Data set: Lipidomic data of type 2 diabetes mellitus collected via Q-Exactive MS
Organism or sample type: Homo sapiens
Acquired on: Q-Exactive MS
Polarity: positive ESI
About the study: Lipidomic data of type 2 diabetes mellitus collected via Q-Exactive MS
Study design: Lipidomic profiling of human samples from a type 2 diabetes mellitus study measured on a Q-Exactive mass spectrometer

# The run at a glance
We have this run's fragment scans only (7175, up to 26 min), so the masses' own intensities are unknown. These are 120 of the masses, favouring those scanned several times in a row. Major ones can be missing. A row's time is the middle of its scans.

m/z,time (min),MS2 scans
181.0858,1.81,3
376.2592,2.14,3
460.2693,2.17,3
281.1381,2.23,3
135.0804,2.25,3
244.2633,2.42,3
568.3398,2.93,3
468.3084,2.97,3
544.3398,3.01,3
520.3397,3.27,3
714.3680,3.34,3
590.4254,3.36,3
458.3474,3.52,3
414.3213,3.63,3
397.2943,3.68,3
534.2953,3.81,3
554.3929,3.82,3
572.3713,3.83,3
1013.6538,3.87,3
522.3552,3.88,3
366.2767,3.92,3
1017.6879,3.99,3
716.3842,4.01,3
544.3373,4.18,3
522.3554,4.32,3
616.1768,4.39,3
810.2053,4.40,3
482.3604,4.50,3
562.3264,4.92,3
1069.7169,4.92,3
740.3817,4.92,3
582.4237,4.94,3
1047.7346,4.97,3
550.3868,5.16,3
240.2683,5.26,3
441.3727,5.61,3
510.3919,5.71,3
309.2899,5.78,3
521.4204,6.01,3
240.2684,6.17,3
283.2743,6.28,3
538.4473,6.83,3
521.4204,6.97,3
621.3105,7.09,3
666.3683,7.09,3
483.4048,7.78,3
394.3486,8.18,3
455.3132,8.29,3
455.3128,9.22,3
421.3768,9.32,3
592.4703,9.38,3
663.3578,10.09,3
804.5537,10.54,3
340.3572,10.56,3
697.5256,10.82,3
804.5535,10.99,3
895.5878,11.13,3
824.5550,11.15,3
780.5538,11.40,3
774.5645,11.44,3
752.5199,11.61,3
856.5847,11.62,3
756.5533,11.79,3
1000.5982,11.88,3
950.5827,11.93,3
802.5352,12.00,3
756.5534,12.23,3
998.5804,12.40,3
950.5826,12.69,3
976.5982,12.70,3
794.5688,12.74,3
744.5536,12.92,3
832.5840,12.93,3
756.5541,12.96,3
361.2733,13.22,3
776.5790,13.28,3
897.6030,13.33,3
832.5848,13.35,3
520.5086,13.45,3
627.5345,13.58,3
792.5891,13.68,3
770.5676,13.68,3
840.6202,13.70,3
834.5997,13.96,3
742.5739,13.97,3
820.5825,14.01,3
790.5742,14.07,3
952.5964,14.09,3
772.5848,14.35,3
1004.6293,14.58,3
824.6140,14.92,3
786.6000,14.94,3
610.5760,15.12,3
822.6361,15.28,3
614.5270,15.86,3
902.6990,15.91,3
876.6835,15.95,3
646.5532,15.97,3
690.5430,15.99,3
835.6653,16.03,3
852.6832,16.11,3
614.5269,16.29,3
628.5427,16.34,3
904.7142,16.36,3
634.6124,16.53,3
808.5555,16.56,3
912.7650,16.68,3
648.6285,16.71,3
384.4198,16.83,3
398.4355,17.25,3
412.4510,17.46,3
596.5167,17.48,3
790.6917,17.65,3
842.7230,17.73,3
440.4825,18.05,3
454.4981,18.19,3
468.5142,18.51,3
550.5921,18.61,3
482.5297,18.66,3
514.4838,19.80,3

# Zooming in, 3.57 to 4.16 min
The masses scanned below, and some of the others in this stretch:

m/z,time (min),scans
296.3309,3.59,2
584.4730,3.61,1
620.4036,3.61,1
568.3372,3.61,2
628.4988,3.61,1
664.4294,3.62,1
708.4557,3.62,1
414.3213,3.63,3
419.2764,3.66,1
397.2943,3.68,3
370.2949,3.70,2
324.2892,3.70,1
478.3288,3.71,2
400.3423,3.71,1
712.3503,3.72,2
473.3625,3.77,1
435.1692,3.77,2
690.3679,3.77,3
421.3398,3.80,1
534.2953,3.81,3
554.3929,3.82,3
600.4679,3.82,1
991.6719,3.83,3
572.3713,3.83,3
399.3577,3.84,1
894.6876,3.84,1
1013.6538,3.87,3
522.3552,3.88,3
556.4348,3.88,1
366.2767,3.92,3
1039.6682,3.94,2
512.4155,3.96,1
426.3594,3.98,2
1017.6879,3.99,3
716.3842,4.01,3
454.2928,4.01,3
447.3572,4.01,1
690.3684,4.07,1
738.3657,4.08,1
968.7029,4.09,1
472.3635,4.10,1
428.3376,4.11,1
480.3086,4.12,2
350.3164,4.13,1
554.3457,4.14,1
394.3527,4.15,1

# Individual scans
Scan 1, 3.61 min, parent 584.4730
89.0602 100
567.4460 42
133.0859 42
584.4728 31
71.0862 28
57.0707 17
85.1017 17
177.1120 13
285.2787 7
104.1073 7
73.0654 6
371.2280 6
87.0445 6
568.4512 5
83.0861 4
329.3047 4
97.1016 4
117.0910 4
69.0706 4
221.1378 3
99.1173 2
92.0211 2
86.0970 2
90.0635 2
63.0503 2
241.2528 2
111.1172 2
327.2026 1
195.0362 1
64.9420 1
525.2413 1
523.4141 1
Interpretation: Ion formula C30H66NO9+; adduct and structure open. (p = 1.00).
Peaks: 584.4728: C30H66NO9+ (precursor); 371.2280: C16H35O9+; 285.2787: C18H37O2+; 177.1120: C8H17O4+; 133.0859: C6H13O3+; 97.1016: C7H13+; 89.0602: C4H9O2+; 87.0445: C4H7O2+; 85.1017: C6H13+; 83.0861: C6H11+; 73.0654: C4H9O+; 71.0862: C5H11+; 57.0707: C4H9+

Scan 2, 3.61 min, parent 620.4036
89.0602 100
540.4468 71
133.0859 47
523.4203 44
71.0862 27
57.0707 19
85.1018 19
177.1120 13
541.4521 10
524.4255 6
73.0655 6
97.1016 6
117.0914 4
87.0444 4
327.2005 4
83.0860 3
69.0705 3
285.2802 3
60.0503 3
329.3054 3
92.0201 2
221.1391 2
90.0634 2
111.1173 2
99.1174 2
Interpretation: [M+NH4]+ of C28H58O11S; probably CCCCCCCCCCCCCCOCCOCCOCCOCCOCCOCCOCCOS(=O)(=O)O or a near isomer. (p = 0.70).
Peaks: 523.4203: C28H59O8+; 177.1120: C8H17O4+; 133.0859: C6H13O3+; 117.0914: C6H13O2+; 97.1016: C7H13+; 89.0602: C4H9O2+; 85.1018: C6H13+; 73.0655: C4H9O+; 71.0862: C5H11+; 57.0707: C4H9+

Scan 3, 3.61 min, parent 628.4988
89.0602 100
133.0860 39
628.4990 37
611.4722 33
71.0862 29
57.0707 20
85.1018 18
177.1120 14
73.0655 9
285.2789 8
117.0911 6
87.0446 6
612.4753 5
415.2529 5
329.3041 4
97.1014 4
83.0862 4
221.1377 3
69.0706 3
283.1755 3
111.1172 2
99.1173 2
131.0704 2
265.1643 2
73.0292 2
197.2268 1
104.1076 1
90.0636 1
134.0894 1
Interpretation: Ion formula C32H70NO10+; adduct and structure open. (p = 0.99).
Peaks: 628.4990: C32H70NO10+ (precursor); 285.2789: C18H37O2+; 177.1120: C8H17O4+; 133.0860: C6H13O3+; 117.0911: C6H13O2+; 89.0602: C4H9O2+; 87.0446: C4H7O2+; 85.1018: C6H13+; 73.0655: C4H9O+; 71.0862: C5H11+; 57.0707: C4H9+

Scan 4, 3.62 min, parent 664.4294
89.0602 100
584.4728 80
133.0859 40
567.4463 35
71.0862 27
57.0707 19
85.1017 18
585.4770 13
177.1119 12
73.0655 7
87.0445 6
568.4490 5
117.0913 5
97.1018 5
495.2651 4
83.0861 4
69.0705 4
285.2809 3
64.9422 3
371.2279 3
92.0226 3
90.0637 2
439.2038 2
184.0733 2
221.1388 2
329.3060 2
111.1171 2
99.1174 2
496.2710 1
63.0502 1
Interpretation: Tentatively CCCCCCCCCCCCCCOCCOCCOCCOCCOCCOCCOCCOCCOS(=O)(=O)O or a related isomer (C30H62O12S, [M+NH4]+). (p = 0.67).
Peaks: 177.1119: C8H17O4+; 133.0859: C6H13O3+; 117.0913: C6H13O2+; 97.1018: C7H13+; 89.0602: C4H9O2+; 87.0445: C4H7O2+; 85.1017: C6H13+; 73.0655: C4H9O+; 71.0862: C5H11+; 57.0707: C4H9+

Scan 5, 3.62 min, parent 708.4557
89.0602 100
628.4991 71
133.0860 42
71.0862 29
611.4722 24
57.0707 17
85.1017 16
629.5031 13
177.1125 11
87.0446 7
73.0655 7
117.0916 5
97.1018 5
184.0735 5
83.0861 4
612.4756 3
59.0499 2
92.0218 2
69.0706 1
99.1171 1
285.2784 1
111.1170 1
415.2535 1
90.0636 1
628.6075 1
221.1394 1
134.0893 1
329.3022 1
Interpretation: Tentatively CCCCCCCCCCCCCCOCCOCCOCCOCCOCCOCCOCCOCCOCCOS(=O)(=O)O or a related isomer (C32H66O13S, [M+NH4]+). (p = 0.51).
Peaks: 177.1125: C8H17O4+; 133.0860: C6H13O3+; 117.0916: C6H13O2+; 97.1018: C7H13+; 89.0602: C4H9O2+; 87.0446: C4H7O2+; 85.1017: C6H13+; 73.0655: C4H9O+; 71.0862: C5H11+; 57.0707: C4H9+

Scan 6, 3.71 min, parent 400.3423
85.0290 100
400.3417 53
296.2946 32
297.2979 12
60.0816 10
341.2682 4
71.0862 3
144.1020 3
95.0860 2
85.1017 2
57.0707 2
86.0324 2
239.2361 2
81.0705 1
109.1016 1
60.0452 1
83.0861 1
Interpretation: [M+H]+ of CAR 16:0, C23H45NO4 (rule-based lipid annotation). The spectrum gives chain length, not branching or attachment site.
Peaks: 400.3417: C23H46NO4+ (precursor); 85.0290: C4H5O2+; 60.0816: C3H10N+

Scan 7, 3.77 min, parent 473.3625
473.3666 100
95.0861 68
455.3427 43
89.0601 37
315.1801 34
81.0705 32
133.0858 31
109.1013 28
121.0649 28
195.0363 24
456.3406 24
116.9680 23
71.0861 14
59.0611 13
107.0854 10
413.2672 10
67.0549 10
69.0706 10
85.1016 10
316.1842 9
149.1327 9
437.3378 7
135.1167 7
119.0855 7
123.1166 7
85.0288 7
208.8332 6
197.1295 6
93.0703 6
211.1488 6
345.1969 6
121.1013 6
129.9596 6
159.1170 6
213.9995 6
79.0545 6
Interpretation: Ion formula C30H49O4+; adduct and structure open. (p = 1.00).
Peaks: 473.3666: C30H49O4+ (precursor); 211.1488: C16H19+; 159.1170: C12H15+; 149.1327: C11H17+; 135.1167: C10H15+; 123.1166: C9H15+; 121.1013: C9H13+; 121.0649: C8H9O+; 119.0855: C9H11+; 109.1013: C8H13+; 107.0854: C8H11+; 95.0861: C7H11+; 93.0703: C7H9+; 85.1016: C6H13+; 85.0288: C4H5O2+; 81.0705: C6H9+; 79.0545: C6H7+; 71.0861: C5H11+; 69.0706: C5H9+; 67.0549: C5H7+

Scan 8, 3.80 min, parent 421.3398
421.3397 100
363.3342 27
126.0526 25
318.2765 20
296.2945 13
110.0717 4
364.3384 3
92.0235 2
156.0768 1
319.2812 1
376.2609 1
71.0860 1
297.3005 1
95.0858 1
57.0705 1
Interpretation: Ion formula C23H46N2NaO3+; adduct and structure open.

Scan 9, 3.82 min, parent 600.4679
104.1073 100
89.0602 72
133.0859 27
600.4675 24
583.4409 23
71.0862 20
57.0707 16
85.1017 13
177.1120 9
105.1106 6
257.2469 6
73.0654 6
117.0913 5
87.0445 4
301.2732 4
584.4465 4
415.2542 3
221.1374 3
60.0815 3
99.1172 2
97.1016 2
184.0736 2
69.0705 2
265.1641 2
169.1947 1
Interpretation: Ion formula C30H66NO10+; adduct and structure open. (p = 1.00).
Peaks: 600.4675: C30H66NO10+ (precursor); 177.1120: C8H17O4+; 133.0859: C6H13O3+; 117.0913: C6H13O2+; 89.0602: C4H9O2+; 87.0445: C4H7O2+; 85.1017: C6H13+; 73.0654: C4H9O+; 71.0862: C5H11+; 57.0707: C4H9+

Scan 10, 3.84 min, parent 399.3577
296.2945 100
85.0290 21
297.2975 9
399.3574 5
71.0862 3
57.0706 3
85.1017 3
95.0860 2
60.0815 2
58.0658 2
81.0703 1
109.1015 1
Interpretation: Ion formula C23H47N2O3+; adduct and structure open.

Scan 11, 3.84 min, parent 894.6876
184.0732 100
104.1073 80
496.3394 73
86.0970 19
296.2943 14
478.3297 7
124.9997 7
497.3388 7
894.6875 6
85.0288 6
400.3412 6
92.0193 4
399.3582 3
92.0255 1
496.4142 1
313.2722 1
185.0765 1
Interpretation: Small ions: 104.1073 C5H14NO+, 86.0970 C5H12N+, 85.0288 C4H5O2+. Commonly read as 104.1073 (choline), though other structures fit. No formula scored well. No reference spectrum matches.

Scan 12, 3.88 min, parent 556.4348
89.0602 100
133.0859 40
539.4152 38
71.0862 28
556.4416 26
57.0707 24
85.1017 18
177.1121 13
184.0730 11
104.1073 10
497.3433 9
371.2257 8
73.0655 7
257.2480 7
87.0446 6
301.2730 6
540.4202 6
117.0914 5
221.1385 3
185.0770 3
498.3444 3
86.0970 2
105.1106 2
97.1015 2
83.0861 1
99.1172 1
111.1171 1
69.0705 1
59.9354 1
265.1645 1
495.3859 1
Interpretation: Small ions: 133.0859 C6H13O3+, 104.1073 C5H14NO+, 89.0602 C4H9O2+, 87.0446 C4H7O2+, 85.1017 C6H13+, 73.0655 C4H9O+, 71.0862 C5H11+. Commonly read as 133.0859 (polyethylene glycol unit), 89.0602 (polyethylene glycol unit), though other structures fit. No formula scored well. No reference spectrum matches.

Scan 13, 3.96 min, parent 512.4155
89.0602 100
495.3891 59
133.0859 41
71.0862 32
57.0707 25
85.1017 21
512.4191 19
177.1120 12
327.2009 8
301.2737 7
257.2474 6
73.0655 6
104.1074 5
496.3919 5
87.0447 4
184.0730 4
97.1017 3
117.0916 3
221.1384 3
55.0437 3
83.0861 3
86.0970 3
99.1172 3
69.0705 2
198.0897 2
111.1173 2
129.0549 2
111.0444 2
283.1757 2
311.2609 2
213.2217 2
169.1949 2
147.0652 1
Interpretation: Ion formula C26H58NO8+; adduct and structure open. (p = 1.00). Likely class: Organooxygen compounds.
Peaks: 512.4191: C26H58NO8+ (precursor); 495.3891: C26H55O8+; 257.2474: C16H33O2+; 177.1120: C8H17O4+; 133.0859: C6H13O3+; 89.0602: C4H9O2+; 85.1017: C6H13+; 73.0655: C4H9O+; 71.0862: C5H11+; 57.0707: C4H9+

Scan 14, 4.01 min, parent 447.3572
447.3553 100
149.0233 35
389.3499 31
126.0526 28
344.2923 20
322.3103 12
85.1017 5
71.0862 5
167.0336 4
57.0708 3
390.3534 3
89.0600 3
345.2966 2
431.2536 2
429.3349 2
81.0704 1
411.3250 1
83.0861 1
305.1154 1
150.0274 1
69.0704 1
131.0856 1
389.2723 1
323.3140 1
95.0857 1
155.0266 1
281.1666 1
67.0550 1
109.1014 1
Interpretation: Likely formula C25H48N2O3 ([M+Na]+, ion C25H48N2NaO3+).

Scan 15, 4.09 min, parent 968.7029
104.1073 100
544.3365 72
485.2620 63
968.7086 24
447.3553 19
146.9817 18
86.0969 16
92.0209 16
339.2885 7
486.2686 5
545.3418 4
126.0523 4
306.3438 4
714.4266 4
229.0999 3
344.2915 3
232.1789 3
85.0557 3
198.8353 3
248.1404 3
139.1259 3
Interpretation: Small ions: 104.1073 C5H14NO+, 86.0969 C5H12N+. Commonly read as 104.1073 (choline), 86.0969 (leucine or isoleucine immonium), though other structures fit. No formula scored well. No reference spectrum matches.

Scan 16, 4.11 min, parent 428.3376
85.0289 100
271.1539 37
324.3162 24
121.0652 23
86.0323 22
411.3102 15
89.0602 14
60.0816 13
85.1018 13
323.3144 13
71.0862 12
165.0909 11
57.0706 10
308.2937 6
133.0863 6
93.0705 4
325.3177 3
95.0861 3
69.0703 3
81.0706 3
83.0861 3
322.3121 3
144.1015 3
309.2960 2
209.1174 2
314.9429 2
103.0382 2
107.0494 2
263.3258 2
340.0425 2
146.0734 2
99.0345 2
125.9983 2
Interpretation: Level 3: CAR 17:1;O | C24H45NO5 | [M+H]+. Only the carbons, unsaturation and extra oxygens of the chain are known.
Peaks: 271.1539: C14H23O5+; 165.0909: C10H13O2+; 121.0652: C8H9O+; 85.1018: C6H13+; 85.0289: C4H5O2+; 71.0862: C5H11+; 60.0816: C3H10N+; 57.0706: C4H9+

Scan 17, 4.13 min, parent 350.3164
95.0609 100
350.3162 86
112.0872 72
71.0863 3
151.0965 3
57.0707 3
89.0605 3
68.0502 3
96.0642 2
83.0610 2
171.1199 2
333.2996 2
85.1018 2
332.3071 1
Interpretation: Likely formula C21H39N3O ([M+H]+, ion C21H40N3O+). (p = 0.99).
Peaks: 350.3162: C21H40N3O+ (precursor); 112.0872: C5H10N3+; 95.0609: C5H7N2+

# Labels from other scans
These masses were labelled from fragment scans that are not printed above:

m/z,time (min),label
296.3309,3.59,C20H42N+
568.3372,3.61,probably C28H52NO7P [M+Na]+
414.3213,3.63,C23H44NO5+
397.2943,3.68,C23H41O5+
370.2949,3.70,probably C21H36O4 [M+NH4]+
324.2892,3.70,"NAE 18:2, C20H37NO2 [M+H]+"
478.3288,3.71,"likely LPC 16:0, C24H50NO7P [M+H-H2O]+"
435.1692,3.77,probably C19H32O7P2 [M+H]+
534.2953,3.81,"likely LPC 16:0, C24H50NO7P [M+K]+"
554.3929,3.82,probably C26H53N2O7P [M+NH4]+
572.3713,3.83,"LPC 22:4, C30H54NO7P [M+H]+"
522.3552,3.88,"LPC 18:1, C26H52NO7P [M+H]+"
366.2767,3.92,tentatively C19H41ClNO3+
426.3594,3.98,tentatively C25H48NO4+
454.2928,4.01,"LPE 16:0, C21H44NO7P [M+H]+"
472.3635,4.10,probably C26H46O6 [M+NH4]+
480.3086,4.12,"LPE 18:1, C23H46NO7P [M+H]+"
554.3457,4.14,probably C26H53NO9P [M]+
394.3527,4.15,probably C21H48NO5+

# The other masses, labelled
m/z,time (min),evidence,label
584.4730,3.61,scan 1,C30H66NO9+
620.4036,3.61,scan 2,"likely CCCCCCCCCCCCCCOCCOCCOCCOCCOCCOCCOCCOS(=O)(=O)O or an isomer, C28H58O11S [M+NH4]+, usually a lab contaminant"
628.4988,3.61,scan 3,C32H70NO10+
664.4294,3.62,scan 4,"tentatively CCCCCCCCCCCCCCOCCOCCOCCOCCOCCOCCOCCOCCOS(=O)(=O)O or an isomer, C30H62O12S [M+NH4]+, usually a lab contaminant"
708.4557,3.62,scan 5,"tentatively CCCCCCCCCCCCCCOCCOCCOCCOCCOCCOCCOCCOCCOCCOS(=O)(=O)O or an isomer, C32H66O13S [M+NH4]+, usually a lab contaminant"
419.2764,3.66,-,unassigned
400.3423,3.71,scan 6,"CAR 16:0, C23H45NO4 [M+H]+"
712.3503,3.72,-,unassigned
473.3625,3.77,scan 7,C30H49O4+
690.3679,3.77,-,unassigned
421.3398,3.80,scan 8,probably C23H46N2NaO3+
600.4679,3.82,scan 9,C30H66NO10+
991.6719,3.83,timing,probably [2M+H]+ of the molecule that gives 534.2953 (likely LPC 16:0)
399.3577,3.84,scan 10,probably C23H47N2O3+
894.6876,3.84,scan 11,unassigned
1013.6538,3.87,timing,probably [2M+Na]+ of the molecule that gives 534.2953 (likely LPC 16:0)
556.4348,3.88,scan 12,unassigned
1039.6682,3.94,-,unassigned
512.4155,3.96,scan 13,C26H58NO8+
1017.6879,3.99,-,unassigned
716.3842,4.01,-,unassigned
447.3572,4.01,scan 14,probably C25H48N2O3 [M+Na]+
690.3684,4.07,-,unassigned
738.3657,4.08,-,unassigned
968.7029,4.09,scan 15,unassigned
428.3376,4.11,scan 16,"CAR 17:1;O, C24H45NO5 [M+H]+"
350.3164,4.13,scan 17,probably C21H39N3O [M+H]+

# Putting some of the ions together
- At 3.81 min, 3 masses probably come from one molecule, likely LPC 16:0 (C24H50NO7P): 534.2953 [M+K]+, 991.6719 [2M+H]+ and 1013.6538 [2M+Na]+.